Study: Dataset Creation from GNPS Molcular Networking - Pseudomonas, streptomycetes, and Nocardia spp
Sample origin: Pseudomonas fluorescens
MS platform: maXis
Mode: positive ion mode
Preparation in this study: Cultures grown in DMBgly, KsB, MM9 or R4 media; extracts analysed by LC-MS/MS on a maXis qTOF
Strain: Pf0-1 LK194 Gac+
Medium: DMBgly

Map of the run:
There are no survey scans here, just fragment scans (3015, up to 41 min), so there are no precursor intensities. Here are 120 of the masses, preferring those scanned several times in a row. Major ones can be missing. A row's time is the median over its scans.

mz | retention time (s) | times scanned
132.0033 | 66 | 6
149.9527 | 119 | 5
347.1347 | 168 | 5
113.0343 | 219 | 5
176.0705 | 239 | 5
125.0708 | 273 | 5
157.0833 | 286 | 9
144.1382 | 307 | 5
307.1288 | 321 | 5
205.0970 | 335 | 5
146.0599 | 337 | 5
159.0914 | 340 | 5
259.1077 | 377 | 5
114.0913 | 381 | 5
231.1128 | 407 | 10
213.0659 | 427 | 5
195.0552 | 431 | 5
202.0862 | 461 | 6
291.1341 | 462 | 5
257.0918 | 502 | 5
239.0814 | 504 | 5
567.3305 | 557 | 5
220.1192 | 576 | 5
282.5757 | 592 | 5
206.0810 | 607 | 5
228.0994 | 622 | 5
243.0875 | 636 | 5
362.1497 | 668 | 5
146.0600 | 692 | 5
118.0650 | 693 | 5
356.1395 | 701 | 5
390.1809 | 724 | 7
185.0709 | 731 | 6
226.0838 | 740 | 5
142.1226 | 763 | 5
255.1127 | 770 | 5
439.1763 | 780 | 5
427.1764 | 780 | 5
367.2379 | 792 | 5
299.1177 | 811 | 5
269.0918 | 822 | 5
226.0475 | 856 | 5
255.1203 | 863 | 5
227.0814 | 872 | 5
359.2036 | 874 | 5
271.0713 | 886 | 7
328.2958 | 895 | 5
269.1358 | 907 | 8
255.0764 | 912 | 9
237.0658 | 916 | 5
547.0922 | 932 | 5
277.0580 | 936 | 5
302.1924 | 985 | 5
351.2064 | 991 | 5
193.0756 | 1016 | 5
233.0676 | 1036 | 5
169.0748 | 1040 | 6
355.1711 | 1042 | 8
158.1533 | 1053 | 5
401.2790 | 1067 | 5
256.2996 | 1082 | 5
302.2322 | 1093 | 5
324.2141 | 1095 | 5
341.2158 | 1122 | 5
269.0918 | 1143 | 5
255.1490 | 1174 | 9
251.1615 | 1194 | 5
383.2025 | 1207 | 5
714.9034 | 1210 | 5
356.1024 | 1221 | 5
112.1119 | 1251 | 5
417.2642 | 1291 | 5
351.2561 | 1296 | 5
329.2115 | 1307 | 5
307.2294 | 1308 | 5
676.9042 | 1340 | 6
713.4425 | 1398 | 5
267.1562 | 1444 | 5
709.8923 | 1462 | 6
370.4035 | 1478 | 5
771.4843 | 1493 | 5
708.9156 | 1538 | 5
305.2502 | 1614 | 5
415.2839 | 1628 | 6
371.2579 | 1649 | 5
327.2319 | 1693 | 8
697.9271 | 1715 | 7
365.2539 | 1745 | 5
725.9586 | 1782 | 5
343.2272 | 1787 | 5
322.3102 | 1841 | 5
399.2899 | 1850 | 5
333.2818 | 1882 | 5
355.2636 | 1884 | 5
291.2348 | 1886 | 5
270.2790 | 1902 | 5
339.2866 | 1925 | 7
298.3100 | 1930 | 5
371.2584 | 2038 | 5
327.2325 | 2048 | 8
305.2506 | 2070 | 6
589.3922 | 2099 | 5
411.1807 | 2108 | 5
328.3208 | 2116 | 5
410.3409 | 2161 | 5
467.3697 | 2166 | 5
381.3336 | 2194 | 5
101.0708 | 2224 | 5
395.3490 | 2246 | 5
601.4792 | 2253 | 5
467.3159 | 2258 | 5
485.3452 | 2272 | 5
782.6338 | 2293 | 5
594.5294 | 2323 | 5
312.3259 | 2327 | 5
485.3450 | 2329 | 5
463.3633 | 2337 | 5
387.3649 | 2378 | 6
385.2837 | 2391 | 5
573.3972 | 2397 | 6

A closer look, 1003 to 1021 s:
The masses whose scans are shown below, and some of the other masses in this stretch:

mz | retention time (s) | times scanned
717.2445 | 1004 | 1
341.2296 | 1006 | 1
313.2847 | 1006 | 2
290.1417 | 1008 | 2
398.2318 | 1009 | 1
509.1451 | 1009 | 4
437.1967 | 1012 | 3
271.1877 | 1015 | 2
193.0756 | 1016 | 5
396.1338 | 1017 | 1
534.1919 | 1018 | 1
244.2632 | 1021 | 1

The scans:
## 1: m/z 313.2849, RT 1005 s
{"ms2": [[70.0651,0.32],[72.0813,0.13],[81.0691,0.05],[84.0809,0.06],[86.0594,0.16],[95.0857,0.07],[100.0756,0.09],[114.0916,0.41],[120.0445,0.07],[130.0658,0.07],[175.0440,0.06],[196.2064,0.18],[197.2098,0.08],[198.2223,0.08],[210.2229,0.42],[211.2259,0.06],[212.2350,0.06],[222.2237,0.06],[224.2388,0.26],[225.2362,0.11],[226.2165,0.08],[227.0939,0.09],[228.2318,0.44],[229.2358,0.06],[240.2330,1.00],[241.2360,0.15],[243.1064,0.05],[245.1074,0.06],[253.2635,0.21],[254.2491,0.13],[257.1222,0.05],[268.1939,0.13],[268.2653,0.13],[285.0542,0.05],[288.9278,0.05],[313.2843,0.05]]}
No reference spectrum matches. Candidate ion formulas, none certain: C18H37N2O2+, score 0.33. Mass differences fit CH3NO to 268.2653, C2H4O2 to 253.2635. Low-mass fragments fit 114.0916 C6H12NO+, 95.0857 C7H11+, 86.0594 C4H8NO+, 84.0809 C5H10N+, 72.0813 C4H10N+, 70.0651 C4H8N+.

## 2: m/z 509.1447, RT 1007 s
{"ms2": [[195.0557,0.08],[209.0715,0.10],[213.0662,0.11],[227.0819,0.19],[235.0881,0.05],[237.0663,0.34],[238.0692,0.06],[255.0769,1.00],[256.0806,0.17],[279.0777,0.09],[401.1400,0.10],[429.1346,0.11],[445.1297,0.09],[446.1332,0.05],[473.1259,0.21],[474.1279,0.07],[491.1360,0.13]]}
Composition C28H21N4O6+; not identified further.
Assigned peaks:
491.1360 C28H19N4O5+ loss of H2O
473.1259 C28H17N4O4+ loss of 2 H2O
445.1297 C27H17N4O3+ loss of CH2O2 + H2O
279.0777 C16H11N2O3+
255.0769 C14H11N2O3+
237.0663 C14H9N2O2+
235.0881 C15H11N2O+
227.0819 C13H11N2O2+
213.0662 C12H9N2O2+
209.0715 C13H9N2O+
195.0557 C12H7N2O+

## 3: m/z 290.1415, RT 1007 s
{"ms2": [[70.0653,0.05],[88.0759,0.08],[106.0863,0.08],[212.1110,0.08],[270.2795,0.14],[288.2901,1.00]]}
Tentative composition C16H21ClN3+. The call may need more than this one scan. Much of the strong signal is not assigned to this ion.

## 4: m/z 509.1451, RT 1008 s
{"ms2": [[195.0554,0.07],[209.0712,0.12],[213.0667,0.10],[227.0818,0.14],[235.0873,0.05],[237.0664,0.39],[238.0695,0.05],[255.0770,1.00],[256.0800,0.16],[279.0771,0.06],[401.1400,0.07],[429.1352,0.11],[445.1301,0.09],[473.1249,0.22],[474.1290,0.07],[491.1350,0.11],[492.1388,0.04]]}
Composition C28H21N4O6+; not identified further.
Assigned peaks:
491.1350 C28H19N4O5+ loss of H2O
473.1249 C28H17N4O4+ loss of 2 H2O
445.1301 C27H17N4O3+ loss of CH2O2 + H2O
279.0771 C16H11N2O3+
255.0770 C14H11N2O3+
237.0664 C14H9N2O2+
235.0873 C15H11N2O+
227.0818 C13H11N2O2+
213.0667 C12H9N2O2+
209.0712 C13H9N2O+
195.0554 C12H7N2O+

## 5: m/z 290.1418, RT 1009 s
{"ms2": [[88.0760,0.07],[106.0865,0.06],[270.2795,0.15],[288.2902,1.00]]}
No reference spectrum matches. No formula scored well. Low-mass fragments fit 106.0865 C4H12NO2+, 88.0760 C4H10NO+.

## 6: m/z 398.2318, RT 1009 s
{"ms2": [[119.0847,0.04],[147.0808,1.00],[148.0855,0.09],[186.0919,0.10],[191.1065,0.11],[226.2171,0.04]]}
Composition C24H32NO4+; not identified further.
Assigned peaks:
191.1065 C12H15O2+
186.0919 C12H12NO+
147.0808 C10H11O+

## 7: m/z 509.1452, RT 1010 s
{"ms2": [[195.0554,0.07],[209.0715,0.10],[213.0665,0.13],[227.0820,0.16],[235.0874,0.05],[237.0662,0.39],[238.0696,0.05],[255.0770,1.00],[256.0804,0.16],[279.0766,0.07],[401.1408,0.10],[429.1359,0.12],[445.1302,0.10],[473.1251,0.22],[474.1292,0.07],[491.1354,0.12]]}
Composition C28H21N4O6+; not identified further.
Assigned peaks:
491.1354 C28H19N4O5+ loss of H2O
473.1251 C28H17N4O4+ loss of 2 H2O
445.1302 C27H17N4O3+ loss of CH2O2 + H2O
279.0766 C16H11N2O3+
255.0770 C14H11N2O3+
237.0662 C14H9N2O2+
235.0874 C15H11N2O+
227.0820 C13H11N2O2+
213.0665 C12H9N2O2+
209.0715 C13H9N2O+
195.0554 C12H7N2O+

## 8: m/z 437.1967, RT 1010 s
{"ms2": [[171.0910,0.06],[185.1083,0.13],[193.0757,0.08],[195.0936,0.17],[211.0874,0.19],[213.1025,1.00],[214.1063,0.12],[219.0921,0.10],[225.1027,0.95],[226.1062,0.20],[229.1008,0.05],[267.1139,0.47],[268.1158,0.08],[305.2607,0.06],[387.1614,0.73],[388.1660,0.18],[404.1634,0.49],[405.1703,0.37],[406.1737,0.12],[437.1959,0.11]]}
Likely formula C27H24N4O2 ([M+H]+, ion C27H25N4O2+).
Assigned peaks:
437.1959 C27H25N4O2+ (precursor)
405.1703 C26H21N4O+ loss of CH4O
404.1634 C26H20N4O+•
387.1614 C26H19N4+
267.1139 C16H15N2O2+
229.1008 C18H13+
225.1027 C14H13N2O+
219.0921 C15H11N2+
213.1025 C13H13N2O+
211.0874 C13H11N2O+
193.0757 C13H9N2+
185.1083 C12H13N2+
171.0910 C11H11N2+

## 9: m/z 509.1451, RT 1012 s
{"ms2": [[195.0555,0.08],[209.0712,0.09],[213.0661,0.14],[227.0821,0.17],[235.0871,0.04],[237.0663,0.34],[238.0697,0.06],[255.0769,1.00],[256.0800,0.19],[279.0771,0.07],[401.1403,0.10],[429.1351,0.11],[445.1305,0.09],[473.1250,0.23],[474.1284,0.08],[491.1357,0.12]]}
Composition C28H21N4O6+; not identified further.
Assigned peaks:
491.1357 C28H19N4O5+ loss of H2O
473.1250 C28H17N4O4+ loss of 2 H2O
445.1305 C27H17N4O3+ loss of CH2O2 + H2O
279.0771 C16H11N2O3+
255.0769 C14H11N2O3+
237.0663 C14H9N2O2+
235.0871 C15H11N2O+
227.0821 C13H11N2O2+
213.0661 C12H9N2O2+
209.0712 C13H9N2O+
195.0555 C12H7N2O+

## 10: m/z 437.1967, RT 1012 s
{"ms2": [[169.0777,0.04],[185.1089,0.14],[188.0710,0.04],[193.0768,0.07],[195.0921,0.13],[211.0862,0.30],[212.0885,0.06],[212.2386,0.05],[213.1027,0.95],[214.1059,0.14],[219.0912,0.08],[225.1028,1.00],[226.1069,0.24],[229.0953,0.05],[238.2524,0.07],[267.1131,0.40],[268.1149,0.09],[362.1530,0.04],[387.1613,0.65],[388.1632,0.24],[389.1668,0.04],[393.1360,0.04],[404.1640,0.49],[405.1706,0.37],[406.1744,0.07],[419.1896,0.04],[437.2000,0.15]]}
Likely formula C27H24N4O2 ([M+H]+, ion C27H25N4O2+). Class: Harmala alkaloids.
Assigned peaks:
437.2000 C27H25N4O2+ (precursor)
405.1706 C26H21N4O+ loss of CH4O
404.1640 C26H20N4O+•
393.1360 C24H17N4O2+ loss of C3H8
387.1613 C26H19N4+
267.1131 C16H15N2O2+
225.1028 C14H13N2O+
219.0912 C15H11N2+
213.1027 C13H13N2O+
211.0862 C13H11N2O+
195.0921 C13H11N2+
193.0768 C13H9N2+
188.0710 C11H10NO2+

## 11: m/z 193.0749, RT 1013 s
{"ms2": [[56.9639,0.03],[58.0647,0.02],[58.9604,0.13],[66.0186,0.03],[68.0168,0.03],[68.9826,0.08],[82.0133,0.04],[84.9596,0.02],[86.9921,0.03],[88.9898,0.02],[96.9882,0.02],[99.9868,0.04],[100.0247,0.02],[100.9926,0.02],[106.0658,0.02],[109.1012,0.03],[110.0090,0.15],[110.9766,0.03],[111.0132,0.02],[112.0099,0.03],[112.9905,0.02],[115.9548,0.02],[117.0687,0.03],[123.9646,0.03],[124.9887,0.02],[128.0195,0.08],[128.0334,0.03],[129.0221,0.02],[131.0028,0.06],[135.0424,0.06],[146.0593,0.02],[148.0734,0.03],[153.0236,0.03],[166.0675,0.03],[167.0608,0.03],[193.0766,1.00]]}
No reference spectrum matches. No formula scored well. Low-mass fragments fit 58.0647 C3H8N+.

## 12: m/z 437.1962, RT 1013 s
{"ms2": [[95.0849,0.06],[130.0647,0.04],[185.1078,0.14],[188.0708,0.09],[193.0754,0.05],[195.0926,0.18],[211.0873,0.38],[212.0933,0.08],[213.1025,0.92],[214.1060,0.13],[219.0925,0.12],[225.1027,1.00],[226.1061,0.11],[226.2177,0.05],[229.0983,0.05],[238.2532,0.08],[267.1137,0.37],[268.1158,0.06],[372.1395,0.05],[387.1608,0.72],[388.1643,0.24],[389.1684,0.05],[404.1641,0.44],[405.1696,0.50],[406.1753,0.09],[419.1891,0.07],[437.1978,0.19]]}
Likely formula C27H24N4O2 ([M+H]+, ion C27H25N4O2+).
Assigned peaks:
437.1978 C27H25N4O2+ (precursor)
419.1891 C27H23N4O+ loss of H2O
405.1696 C26H21N4O+ loss of CH4O
404.1641 C26H20N4O+•
387.1608 C26H19N4+
267.1137 C16H15N2O2+
229.0983 C13H13N2O2+
225.1027 C14H13N2O+
219.0925 C15H11N2+
213.1025 C13H13N2O+
211.0873 C13H11N2O+
195.0926 C13H11N2+
188.0708 C11H10NO2+
185.1078 C12H13N2+
130.0647 C9H8N+
95.0849 C7H11+

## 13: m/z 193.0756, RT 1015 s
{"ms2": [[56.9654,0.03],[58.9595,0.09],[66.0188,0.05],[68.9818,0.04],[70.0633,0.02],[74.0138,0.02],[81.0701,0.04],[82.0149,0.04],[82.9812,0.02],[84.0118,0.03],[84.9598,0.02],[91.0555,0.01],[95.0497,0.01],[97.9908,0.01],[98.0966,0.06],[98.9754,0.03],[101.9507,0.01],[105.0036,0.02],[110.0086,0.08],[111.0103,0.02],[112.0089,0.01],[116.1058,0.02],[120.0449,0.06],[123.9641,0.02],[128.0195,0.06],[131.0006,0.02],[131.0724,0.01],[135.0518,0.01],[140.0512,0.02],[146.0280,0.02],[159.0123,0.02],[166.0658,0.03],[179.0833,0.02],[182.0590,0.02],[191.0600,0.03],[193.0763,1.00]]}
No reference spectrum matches. No formula scored well. Mass differences fit HCN to 166.0658. Low-mass fragments fit 98.0966 C6H12N+, 81.0701 C6H9+.

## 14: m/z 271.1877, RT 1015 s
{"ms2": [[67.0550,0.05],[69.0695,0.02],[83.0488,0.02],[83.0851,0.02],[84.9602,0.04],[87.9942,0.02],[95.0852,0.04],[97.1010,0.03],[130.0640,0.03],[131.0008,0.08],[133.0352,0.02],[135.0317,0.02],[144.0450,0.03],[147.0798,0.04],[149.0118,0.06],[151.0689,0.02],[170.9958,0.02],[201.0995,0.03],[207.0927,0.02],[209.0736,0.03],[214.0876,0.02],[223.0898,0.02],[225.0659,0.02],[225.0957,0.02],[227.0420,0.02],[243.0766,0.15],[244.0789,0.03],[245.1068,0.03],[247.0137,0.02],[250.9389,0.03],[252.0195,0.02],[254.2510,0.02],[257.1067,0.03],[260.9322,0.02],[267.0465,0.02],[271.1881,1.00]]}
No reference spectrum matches. No formula scored well. Low-mass fragments fit 69.0695 C5H9+, 67.0550 C5H7+.

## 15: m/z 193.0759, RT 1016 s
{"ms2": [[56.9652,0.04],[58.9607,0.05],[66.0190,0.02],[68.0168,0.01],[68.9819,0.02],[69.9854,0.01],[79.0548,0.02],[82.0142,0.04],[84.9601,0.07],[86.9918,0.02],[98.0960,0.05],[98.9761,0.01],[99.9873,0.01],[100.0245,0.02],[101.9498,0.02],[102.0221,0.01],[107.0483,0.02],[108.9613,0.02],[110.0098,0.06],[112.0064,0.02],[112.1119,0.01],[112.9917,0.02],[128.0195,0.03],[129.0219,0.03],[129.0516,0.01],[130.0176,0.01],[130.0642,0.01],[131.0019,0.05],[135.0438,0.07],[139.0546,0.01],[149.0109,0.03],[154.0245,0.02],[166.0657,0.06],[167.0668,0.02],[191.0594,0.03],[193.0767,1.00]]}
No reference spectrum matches. No formula scored well. Mass differences fit HCN to 166.0657.

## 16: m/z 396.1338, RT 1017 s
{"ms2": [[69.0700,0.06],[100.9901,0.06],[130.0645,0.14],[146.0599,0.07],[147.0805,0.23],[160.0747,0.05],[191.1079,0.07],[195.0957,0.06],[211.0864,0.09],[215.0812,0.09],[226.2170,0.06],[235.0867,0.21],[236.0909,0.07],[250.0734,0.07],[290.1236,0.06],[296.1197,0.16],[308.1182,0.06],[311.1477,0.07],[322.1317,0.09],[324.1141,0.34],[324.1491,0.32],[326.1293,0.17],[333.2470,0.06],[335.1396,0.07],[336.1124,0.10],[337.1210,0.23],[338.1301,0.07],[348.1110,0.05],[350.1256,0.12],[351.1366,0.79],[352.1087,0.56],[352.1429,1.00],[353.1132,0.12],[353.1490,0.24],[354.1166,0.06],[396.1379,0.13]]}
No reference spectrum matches. No formula scored well. Low-mass fragments fit 130.0645 C9H8N+, 69.0700 C5H9+.

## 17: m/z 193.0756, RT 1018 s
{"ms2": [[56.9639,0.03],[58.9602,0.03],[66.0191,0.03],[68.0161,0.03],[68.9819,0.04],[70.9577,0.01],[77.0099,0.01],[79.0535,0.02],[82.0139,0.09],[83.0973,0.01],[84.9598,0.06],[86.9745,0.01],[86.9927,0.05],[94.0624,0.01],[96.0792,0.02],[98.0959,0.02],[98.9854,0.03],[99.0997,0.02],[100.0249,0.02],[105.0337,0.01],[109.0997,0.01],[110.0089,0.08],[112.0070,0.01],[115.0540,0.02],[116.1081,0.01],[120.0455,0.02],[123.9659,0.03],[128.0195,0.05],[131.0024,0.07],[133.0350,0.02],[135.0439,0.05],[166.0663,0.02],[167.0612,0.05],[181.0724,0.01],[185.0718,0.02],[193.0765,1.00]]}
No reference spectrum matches. No formula scored well. Mass differences fit HCN to 166.0663. Low-mass fragments fit 115.0540 C9H7+.

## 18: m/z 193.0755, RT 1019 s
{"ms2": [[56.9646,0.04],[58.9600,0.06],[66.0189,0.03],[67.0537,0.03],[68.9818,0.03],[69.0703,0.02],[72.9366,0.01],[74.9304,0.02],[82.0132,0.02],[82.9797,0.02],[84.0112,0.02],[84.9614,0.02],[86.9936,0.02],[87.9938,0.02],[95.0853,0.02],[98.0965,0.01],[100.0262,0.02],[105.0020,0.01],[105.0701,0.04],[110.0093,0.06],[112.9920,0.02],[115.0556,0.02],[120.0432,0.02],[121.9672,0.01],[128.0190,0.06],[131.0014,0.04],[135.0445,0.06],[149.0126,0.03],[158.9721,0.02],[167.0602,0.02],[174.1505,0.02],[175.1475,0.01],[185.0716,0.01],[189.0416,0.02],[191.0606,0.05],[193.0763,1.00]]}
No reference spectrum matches. No formula scored well. Low-mass fragments fit 98.0965 C6H12N+, 69.0703 C5H9+, 67.0537 C5H7+.

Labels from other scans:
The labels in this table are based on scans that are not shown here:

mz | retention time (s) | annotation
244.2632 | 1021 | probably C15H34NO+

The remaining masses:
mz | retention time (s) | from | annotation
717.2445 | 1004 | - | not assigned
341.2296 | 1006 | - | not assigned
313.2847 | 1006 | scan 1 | not assigned
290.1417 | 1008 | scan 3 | tentatively C16H21ClN3+ (the spectrum may be mixed)
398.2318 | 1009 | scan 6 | C24H32NO4+
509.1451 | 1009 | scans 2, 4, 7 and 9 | C28H21N4O6+
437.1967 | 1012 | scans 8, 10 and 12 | probably C27H24N4O2 [M+H]+
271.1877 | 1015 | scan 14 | not assigned
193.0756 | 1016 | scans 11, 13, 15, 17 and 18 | not assigned
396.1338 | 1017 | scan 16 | not assigned
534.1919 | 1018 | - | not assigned